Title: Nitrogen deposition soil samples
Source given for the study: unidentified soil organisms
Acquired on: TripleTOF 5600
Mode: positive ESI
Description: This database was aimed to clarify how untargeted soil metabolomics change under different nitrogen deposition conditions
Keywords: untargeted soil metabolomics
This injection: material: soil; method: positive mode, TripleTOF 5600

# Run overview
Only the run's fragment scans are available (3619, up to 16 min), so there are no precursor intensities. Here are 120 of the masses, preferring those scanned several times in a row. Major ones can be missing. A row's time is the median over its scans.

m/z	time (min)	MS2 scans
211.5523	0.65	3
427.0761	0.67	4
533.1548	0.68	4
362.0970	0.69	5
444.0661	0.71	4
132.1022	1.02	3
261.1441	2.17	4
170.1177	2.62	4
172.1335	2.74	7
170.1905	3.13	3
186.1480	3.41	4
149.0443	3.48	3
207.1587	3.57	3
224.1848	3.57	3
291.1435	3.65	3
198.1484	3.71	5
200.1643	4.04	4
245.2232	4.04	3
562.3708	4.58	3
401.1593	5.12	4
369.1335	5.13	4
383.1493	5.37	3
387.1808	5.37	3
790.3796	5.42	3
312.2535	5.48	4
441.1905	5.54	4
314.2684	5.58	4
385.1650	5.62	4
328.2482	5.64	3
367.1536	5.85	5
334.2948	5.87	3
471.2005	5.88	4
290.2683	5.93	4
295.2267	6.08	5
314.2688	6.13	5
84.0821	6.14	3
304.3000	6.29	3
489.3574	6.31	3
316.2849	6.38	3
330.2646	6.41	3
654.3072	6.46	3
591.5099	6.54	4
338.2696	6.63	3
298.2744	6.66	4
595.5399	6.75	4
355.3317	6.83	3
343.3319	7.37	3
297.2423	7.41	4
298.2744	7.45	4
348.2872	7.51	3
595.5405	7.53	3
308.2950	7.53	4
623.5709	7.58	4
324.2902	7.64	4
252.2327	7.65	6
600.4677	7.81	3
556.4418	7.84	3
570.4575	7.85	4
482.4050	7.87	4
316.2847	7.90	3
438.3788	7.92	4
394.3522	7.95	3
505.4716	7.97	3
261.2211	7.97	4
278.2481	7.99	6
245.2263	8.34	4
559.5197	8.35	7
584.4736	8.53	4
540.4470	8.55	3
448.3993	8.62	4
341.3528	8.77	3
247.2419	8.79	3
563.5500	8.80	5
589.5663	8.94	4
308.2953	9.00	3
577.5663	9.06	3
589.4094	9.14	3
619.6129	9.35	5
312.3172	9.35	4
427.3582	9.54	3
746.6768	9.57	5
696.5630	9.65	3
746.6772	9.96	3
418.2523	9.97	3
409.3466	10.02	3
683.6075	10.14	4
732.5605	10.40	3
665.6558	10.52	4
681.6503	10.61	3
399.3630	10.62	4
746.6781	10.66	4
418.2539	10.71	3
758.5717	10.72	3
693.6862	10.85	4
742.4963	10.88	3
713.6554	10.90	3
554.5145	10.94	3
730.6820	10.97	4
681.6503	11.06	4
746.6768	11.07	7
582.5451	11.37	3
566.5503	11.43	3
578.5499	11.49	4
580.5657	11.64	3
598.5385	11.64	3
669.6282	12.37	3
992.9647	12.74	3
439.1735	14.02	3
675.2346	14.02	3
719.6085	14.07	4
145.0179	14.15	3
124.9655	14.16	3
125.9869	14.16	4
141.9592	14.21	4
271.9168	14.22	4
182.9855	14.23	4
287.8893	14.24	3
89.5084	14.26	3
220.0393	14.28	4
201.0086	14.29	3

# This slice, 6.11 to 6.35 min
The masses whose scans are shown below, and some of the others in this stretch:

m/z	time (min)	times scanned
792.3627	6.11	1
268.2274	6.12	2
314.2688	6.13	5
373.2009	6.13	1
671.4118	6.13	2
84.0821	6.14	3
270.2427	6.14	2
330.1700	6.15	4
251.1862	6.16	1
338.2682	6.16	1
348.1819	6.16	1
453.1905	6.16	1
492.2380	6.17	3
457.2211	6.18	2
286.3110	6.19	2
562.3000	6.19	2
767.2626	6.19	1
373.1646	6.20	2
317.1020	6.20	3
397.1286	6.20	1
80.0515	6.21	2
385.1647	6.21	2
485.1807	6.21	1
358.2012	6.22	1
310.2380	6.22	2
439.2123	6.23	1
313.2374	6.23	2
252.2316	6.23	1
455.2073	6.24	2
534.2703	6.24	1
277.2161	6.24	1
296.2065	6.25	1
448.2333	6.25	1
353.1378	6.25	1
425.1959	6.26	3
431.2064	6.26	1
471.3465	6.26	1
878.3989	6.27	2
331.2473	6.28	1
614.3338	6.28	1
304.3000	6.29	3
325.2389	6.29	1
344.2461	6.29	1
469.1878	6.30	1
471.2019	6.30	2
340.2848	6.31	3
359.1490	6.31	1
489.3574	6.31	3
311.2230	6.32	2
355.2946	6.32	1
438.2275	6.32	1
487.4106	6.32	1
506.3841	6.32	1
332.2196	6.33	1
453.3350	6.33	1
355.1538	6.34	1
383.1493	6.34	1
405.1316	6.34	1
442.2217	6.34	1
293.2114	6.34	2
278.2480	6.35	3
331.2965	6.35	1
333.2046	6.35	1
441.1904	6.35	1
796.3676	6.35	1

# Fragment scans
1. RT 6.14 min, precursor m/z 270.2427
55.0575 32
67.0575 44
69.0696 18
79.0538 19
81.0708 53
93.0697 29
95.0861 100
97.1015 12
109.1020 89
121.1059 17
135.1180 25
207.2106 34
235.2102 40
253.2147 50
Composition C16H32NO2+; not identified further.
Peak assignments:
  207.2106 C15H27+
  135.1180 C10H15+
  109.1020 C8H13+
  97.1015 C7H13+
  95.0861 C7H11+
  93.0697 C7H9+
  81.0708 C6H9+
  79.0538 C6H7+
  69.0696 C5H9+

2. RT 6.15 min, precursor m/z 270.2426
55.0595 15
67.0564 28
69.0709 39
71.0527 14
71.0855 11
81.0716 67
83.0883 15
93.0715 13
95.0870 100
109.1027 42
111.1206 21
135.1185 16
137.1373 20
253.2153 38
Composition C16H32NO2+; not identified further. A better scan would help confirm this. Much of the strong signal is not assigned to this ion.

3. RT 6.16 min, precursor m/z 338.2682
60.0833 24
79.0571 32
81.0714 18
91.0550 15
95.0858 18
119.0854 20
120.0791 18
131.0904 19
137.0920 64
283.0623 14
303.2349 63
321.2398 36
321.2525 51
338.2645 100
Small ions: 119.0854 C9H11+, 95.0858 C7H11+, 91.0550 C7H7+. Possible markers: 91.0550 (benzyl or tropylium).

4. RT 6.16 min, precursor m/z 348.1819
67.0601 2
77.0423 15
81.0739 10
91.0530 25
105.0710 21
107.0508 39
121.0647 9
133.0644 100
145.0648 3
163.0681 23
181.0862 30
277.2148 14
Ion C19H26NO5+, likely [M+NH4]+ of C19H22O5; structure open. A better scan would help confirm this.
Peak assignments:
  181.0862 C10H13O3+
  133.0644 C9H9O+
  121.0647 C8H9O+
  105.0710 C8H9+

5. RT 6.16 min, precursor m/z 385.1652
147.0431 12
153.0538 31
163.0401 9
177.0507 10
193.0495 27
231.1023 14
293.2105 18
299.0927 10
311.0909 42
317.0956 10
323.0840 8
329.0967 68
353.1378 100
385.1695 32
Ion formula probably C22H25O6+.
Peak assignments:
  385.1695 C22H25O6+ (precursor)
  353.1378 C21H21O5+
  311.0909 C18H15O5+
  299.0927 C17H15O5+
  231.1023 C14H15O3+
  193.0495 C10H9O4+
  163.0401 C9H7O3+
  153.0538 C8H9O3+
Possible structures for C22H24O6 [M+H]+ (probability):
  COc1c(C)c(O)c2c(c1CC=C(C)C)OCC(c1ccc(O)cc1O)C2=O, p=0.14
  other, p=0.86

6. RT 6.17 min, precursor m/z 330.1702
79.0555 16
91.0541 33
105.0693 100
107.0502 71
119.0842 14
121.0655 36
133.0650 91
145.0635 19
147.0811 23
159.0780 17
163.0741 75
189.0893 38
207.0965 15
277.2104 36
Ion formula probably C19H24NO4+. This ion alone may not settle the call.
Peak assignments:
  147.0811 C10H11O+
  133.0650 C9H9O+
  121.0655 C8H9O+
  107.0502 C7H7O+
  105.0693 C8H9+
  91.0541 C7H7+

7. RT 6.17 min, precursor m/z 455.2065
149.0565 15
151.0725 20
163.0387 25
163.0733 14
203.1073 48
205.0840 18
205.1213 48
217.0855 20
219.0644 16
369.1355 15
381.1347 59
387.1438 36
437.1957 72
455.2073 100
Ion C26H31O7+, likely [M+H]+ of C26H30O7; structure open.
Peak assignments:
  455.2073 C26H31O7+ (precursor)
  437.1957 C26H29O6+
  387.1438 C21H23O7+
  381.1347 C22H21O6+
  369.1355 C21H21O6+
  219.0644 C12H11O4+
  217.0855 C13H13O3+
  205.1213 C13H17O2+
  203.1073 C13H15O2+
  163.0387 C9H7O3+

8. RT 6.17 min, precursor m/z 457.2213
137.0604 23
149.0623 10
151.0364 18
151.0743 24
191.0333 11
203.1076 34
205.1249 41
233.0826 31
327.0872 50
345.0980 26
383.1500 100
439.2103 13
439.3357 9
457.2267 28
Ion formula probably C26H33O7+. This ion alone may not settle the call.
Peak assignments:
  457.2267 C26H33O7+ (precursor)
  439.2103 C26H31O6+
  383.1500 C22H23O6+
  345.0980 C18H17O7+
  327.0872 C18H15O6+
  233.0826 C13H13O4+
  203.1076 C13H15O2+
  191.0333 C10H7O4+
  137.0604 C8H9O2+

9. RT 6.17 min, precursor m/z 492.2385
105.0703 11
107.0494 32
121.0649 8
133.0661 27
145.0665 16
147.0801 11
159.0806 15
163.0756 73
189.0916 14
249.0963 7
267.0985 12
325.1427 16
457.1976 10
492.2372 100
Ion C29H34NO6+, likely [M+NH4]+ of C29H30O6; structure open.
Peak assignments:
  492.2372 C29H34NO6+ (precursor)
  325.1427 C20H21O4+
  189.0916 C12H13O2+
  163.0756 C10H11O2+
  159.0806 C11H11O+
  147.0801 C10H11O+
  121.0649 C8H9O+
  107.0494 C7H7O+
  105.0703 C8H9+
Possible structures for C29H30O6 [M+NH4]+ (probability):
  c1ccc(OCC2CO2)c(Cc2cccc(Cc3ccccc3OCC3CO3)c2OCC2CO2)c1, p=0.09
  CC(c1ccc(OCC2CO2)cc1)(c1ccc(OCC2CO2)cc1)c1ccc(OCC2CO2)cc1, p=0.06
  c1cc(OCC2CO2)ccc1Cc1ccc(Cc2ccc(OCC3CO3)cc2)c(OCC2CO2)c1, p=0.04
  other, p=0.81

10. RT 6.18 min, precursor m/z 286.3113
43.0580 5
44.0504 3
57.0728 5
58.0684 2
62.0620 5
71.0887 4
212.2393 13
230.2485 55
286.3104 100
Ion formula probably C18H40NO+. This spectrum alone may not be enough to confirm it.
Peak assignments:
  286.3104 C18H40NO+ (precursor)
  230.2485 C14H32NO+
  44.0504 C2H6N+

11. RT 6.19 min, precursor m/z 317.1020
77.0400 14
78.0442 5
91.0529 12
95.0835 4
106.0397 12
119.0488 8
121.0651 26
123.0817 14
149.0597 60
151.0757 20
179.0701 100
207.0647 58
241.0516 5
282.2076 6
Ion C17H17O6+, likely [M+H]+ of C17H16O6; structure open.
Peak assignments:
  207.0647 C11H11O4+
  179.0701 C10H11O3+
  151.0757 C9H11O2+
  149.0597 C9H9O2+
  121.0651 C8H9O+
  119.0488 C8H7O+

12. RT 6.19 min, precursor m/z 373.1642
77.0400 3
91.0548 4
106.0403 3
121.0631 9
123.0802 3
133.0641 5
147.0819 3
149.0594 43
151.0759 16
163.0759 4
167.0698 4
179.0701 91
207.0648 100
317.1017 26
Ion C21H25O6+, likely [M+H]+ of C21H24O6; structure open.
Peak assignments:
  317.1017 C17H17O6+
  207.0648 C11H11O4+
  179.0701 C10H11O3+
  167.0698 C9H11O3+
  151.0759 C9H11O2+
  149.0594 C9H9O2+
  133.0641 C9H9O+
  91.0548 C7H7+
Possible structures for C21H24O6 [M+H]+ (probability):
  Licoriphenone, COc1cc(O)c(CC(=O)c2ccc(O)cc2O)c(OC)c1CC=C(C)C, p=0.16
  other, p=0.84

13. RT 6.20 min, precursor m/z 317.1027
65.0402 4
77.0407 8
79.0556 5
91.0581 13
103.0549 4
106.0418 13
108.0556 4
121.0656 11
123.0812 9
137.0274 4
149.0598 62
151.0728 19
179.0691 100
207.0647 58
Small ions: 123.0812 C8H11O+, 121.0656 C8H9O+.

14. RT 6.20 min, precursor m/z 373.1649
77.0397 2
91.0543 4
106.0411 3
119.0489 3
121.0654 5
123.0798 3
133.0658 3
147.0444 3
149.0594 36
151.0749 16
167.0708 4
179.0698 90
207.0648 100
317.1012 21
Ion C21H25O6+, likely [M+H]+ of C21H24O6; structure open.
Peak assignments:
  317.1012 C17H17O6+
  207.0648 C11H11O4+
  179.0698 C10H11O3+
  151.0749 C9H11O2+
  149.0594 C9H9O2+
  121.0654 C8H9O+
  91.0543 C7H7+
Possible structures for C21H24O6 [M+H]+ (probability):
  Licoriphenone, COc1cc(O)c(CC(=O)c2ccc(O)cc2O)c(OC)c1CC=C(C)C, p=0.16
  other, p=0.84

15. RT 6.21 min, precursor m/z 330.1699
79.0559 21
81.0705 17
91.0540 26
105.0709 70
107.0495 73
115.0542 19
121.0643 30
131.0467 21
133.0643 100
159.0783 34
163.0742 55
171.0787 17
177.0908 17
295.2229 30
[M+NH4]+ of C19H20O4; a weak lead is c1cc(OCC2CO2)ccc1Cc1ccc(OCC2CO2)cc1 or something close to it. Class: Benzene and substituted derivatives.
Peak assignments:
  177.0908 C11H13O2+
  133.0643 C9H9O+
  121.0643 C8H9O+
  115.0542 C9H7+
  107.0495 C7H7O+
  105.0709 C8H9+
  91.0540 C7H7+
  81.0705 C6H9+
Possible structures for C19H20O4 [M+NH4]+ (probability):
  c1cc(OCC2CO2)ccc1Cc1ccc(OCC2CO2)cc1, p=0.29
  c1ccc(OCC2CO2)c(Cc2ccccc2OCC2CO2)c1, p=0.12
  c1ccc(OCC2CO2)c(Cc2ccc(OCC3CO3)cc2)c1, p=0.07
  other, p=0.52

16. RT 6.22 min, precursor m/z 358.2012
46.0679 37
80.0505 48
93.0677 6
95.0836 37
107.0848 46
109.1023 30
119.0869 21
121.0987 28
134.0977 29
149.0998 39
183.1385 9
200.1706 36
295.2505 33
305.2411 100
Ion formula probably C21H28NO4+. Much of the strong signal is not assigned to this ion.

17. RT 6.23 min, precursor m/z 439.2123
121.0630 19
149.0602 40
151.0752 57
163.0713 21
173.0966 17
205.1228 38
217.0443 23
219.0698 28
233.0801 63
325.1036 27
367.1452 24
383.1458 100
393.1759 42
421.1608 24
Ion C26H31O6+, likely [M+H]+ of C26H30O6; structure open.

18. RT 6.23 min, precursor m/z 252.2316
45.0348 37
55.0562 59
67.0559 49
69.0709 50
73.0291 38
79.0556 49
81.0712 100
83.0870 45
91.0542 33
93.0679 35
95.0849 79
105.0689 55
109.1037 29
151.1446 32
Composition C16H30NO+; not identified further. A better scan would help confirm this.

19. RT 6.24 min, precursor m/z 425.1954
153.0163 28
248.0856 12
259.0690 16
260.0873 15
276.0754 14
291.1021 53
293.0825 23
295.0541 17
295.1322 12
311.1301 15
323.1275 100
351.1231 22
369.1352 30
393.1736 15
Ion formula probably C25H29O6+.
Peak assignments:
  369.1352 C21H21O6+
  351.1231 C21H19O5+
  323.1275 C20H19O4+
  311.1301 C19H19O4+
  295.1322 C19H19O3+
  293.0825 C18H13O4+
  291.1021 C19H15O3+
Possible structures for C25H28O6 [M+H]+ (probability):
  Sigmoidin A, CC(C)=CCc1cc(C2CC(=O)c3c(O)cc(O)cc3O2)c(CC=C(C)C)c(O)c1O, p=0.24
  other, p=0.76

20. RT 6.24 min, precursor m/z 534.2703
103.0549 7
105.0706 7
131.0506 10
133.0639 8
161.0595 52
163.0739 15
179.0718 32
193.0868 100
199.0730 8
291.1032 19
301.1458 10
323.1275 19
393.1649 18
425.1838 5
Ion C28H40NO9+, likely [M+NH4]+ of C28H36O9; structure open. A better scan would help confirm this.
Peak assignments:
  425.1838 C21H29O9+
  301.1458 C18H21O4+
  291.1032 C19H15O3+
  193.0868 C11H13O3+
  161.0595 C10H9O2+
  105.0706 C8H9+
  103.0549 C8H7+

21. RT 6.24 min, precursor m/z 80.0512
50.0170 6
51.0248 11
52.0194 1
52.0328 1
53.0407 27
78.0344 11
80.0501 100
Composition C5H6N+; not identified further.

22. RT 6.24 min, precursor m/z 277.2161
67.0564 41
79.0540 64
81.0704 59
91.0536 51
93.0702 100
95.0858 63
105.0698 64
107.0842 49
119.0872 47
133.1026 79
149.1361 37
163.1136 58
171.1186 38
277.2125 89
Small ions: 105.0698 C8H9+, 95.0858 C7H11+, 93.0702 C7H9+, 91.0536 C7H7+, 81.0704 C6H9+, 79.0540 C6H7+. Possible markers: 91.0536 (benzyl or tropylium).

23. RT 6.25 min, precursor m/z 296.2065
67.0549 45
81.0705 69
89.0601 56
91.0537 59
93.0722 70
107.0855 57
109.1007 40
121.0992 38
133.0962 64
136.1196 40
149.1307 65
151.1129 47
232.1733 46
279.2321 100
Small ions: 151.1129 C10H15O+, 91.0537 C7H7+, 89.0601 C4H9O2+, 81.0705 C6H9+, 67.0549 C5H7+. Possible markers: 91.0537 (benzyl or tropylium), 89.0601 (polyethylene glycol unit).

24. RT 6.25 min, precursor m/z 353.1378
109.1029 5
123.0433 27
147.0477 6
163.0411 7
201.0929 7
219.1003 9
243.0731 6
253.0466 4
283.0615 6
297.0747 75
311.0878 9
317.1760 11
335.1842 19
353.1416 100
Precursor loses C4H8 to 297.0747.

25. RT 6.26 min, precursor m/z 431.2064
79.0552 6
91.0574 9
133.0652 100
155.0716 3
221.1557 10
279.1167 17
Ion C24H31O7+, likely [M+H]+ of C24H30O7; structure open. Class: Benzene and substituted derivatives. A better scan would help confirm this.
Peak assignments:
  133.0652 C9H9O+
  79.0552 C6H7+

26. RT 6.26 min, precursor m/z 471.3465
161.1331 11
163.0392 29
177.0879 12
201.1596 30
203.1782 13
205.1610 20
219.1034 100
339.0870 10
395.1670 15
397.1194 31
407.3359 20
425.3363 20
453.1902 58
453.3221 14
Composition C30H47O4+; not identified further. A better scan would help confirm this. Much of the strong signal is not assigned to this ion.

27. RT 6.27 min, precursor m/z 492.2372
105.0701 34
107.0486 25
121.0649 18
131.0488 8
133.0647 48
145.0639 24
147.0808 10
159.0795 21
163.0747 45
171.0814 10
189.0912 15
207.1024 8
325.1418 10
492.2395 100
Ion C29H34NO6+, likely [M+NH4]+ of C29H30O6; structure open.
Peak assignments:
  492.2395 C29H34NO6+ (precursor)
  325.1418 C20H21O4+
  207.1024 C12H15O3+
  189.0912 C12H13O2+
  171.0814 C12H11O+
  163.0747 C10H11O2+
  147.0808 C10H11O+
  133.0647 C9H9O+
  131.0488 C9H7O+
  121.0649 C8H9O+
  107.0486 C7H7O+
  105.0701 C8H9+
Possible structures for C29H30O6 [M+NH4]+ (probability):
  c1ccc(OCC2CO2)c(Cc2cccc(Cc3ccccc3OCC3CO3)c2OCC2CO2)c1, p=0.09
  CC(c1ccc(OCC2CO2)cc1)(c1ccc(OCC2CO2)cc1)c1ccc(OCC2CO2)cc1, p=0.06
  c1cc(OCC2CO2)ccc1Cc1ccc(Cc2ccc(OCC3CO3)cc2)c(OCC2CO2)c1, p=0.04
  other, p=0.81

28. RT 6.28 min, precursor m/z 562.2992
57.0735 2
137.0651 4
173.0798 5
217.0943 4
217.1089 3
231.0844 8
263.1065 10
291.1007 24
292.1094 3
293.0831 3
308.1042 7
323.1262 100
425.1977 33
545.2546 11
Ion formula probably C30H44NO9+. Much of the strong signal is not assigned to this ion.

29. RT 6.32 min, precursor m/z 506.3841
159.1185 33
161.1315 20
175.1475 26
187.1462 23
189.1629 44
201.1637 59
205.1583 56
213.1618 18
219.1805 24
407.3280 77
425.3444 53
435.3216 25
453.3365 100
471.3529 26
[M+NH4]+ of C30H48O5; probably euscaphic acid, CC1CCC2(C(=O)O)CCC3(C)C(=CCC4C5(C)CC(O)C(O)C(C)(C)C5CCC43C)C2C1(C)O or a near isomer. Class: Prenol lipids.
Peak assignments:
  453.3365 C30H45O3+
  425.3444 C29H45O2+
  205.1583 C14H21O+
  201.1637 C15H21+
  189.1629 C14H21+
  175.1475 C13H19+
Possible structures for C30H48O5 [M+NH4]+ (probability):
  euscaphic acid, CC1CCC2(C(=O)O)CCC3(C)C(=CCC4C5(C)CC(O)C(O)C(C)(C)C5CCC43C)C2C1(C)O, p=0.09
  arjunic acid, CC1(C)CCC2(C(=O)O)CCC3(C)C(=CCC4C5(C)CC(O)C(O)C(C)(C)C5CCC43C)C2C1O, p=0.05
  other, p=0.86

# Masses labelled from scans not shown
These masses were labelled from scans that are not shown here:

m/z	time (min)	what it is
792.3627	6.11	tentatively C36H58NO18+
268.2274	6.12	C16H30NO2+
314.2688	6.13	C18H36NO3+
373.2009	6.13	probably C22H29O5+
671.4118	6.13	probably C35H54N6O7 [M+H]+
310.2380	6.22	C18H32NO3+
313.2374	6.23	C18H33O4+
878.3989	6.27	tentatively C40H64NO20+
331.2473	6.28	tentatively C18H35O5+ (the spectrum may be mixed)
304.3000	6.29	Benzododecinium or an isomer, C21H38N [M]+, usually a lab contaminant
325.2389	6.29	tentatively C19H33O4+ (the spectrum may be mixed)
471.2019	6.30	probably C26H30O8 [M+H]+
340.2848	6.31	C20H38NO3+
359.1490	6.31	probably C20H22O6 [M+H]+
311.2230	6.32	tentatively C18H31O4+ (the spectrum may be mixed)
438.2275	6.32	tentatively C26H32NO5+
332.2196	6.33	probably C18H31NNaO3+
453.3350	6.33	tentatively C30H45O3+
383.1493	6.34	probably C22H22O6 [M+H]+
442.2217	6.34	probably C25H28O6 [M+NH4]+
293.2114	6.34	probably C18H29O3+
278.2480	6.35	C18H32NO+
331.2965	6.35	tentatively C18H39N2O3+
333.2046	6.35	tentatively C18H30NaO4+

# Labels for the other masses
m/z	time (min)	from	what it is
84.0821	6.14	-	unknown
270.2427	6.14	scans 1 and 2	C16H32NO2+
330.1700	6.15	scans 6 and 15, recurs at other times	tentatively c1cc(OCC2CO2)ccc1Cc1ccc(OCC2CO2)cc1 or an isomer, C19H20O4 [M+NH4]+, usually a lab contaminant (perhaps background, or a peak's tail)
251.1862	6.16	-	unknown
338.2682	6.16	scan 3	unknown
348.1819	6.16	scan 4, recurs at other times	probably C19H22O5 [M+NH4]+ (perhaps background, or a peak's tail)
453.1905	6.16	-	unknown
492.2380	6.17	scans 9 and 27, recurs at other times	probably C29H30O6 [M+NH4]+ (perhaps background, or a peak's tail)
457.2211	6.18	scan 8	tentatively C26H33O7+
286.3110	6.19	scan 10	tentatively C18H40NO+
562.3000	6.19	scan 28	tentatively C30H44NO9+ (the spectrum may be mixed)
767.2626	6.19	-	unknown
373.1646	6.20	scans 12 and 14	probably C21H24O6 [M+H]+
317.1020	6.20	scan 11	probably C17H16O6 [M+H]+
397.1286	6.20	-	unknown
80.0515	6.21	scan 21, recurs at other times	probably C5H6N+ (perhaps background, or a peak's tail)
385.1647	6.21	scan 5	tentatively C22H25O6+
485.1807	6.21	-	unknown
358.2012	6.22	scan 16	tentatively C21H28NO4+ (the spectrum may be mixed)
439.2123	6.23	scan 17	probably C26H30O6 [M+H]+
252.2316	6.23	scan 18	probably C16H30NO+
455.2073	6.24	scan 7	probably C26H30O7 [M+H]+
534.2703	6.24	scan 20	probably C28H36O9 [M+NH4]+
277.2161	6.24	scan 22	unknown
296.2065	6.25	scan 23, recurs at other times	unknown (perhaps background, or a peak's tail)
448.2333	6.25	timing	probably [M+NH4]+ of the molecule that gives 431.2064 (C24H30O7)
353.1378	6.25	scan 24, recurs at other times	unknown (perhaps background, or a peak's tail)
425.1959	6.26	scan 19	tentatively C25H29O6+
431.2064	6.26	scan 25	probably C24H30O7 [M+H]+
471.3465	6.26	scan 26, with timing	probably [M+H-H2O]+ of the molecule that gives 506.3841 (likely euscaphic acid or an isomer)
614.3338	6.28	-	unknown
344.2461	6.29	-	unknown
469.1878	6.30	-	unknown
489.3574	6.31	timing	probably [M+H]+ of the molecule that gives 506.3841 (likely euscaphic acid or an isomer)
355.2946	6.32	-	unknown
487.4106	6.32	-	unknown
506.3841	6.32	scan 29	likely euscaphic acid or an isomer, C30H48O5 [M+NH4]+
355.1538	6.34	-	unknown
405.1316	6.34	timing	probably [M+Na]+ of the molecule that gives 383.1493 (C22H22O6)
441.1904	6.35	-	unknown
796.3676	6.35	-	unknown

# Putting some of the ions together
- At 6.26 min, 2 masses probably come from one molecule, C24H30O7: 431.2064 [M+H]+ and 448.2333 [M+NH4]+.
- At 6.32 min, 3 masses probably come from one molecule, likely euscaphic acid or an isomer (C30H48O5): 506.3841 [M+NH4]+, 489.3574 [M+H]+ and 471.3465 [M+H-H2O]+.
- At 6.34 min, 2 masses probably come from one molecule, C22H22O6: 383.1493 [M+H]+ and 405.1316 [M+Na]+.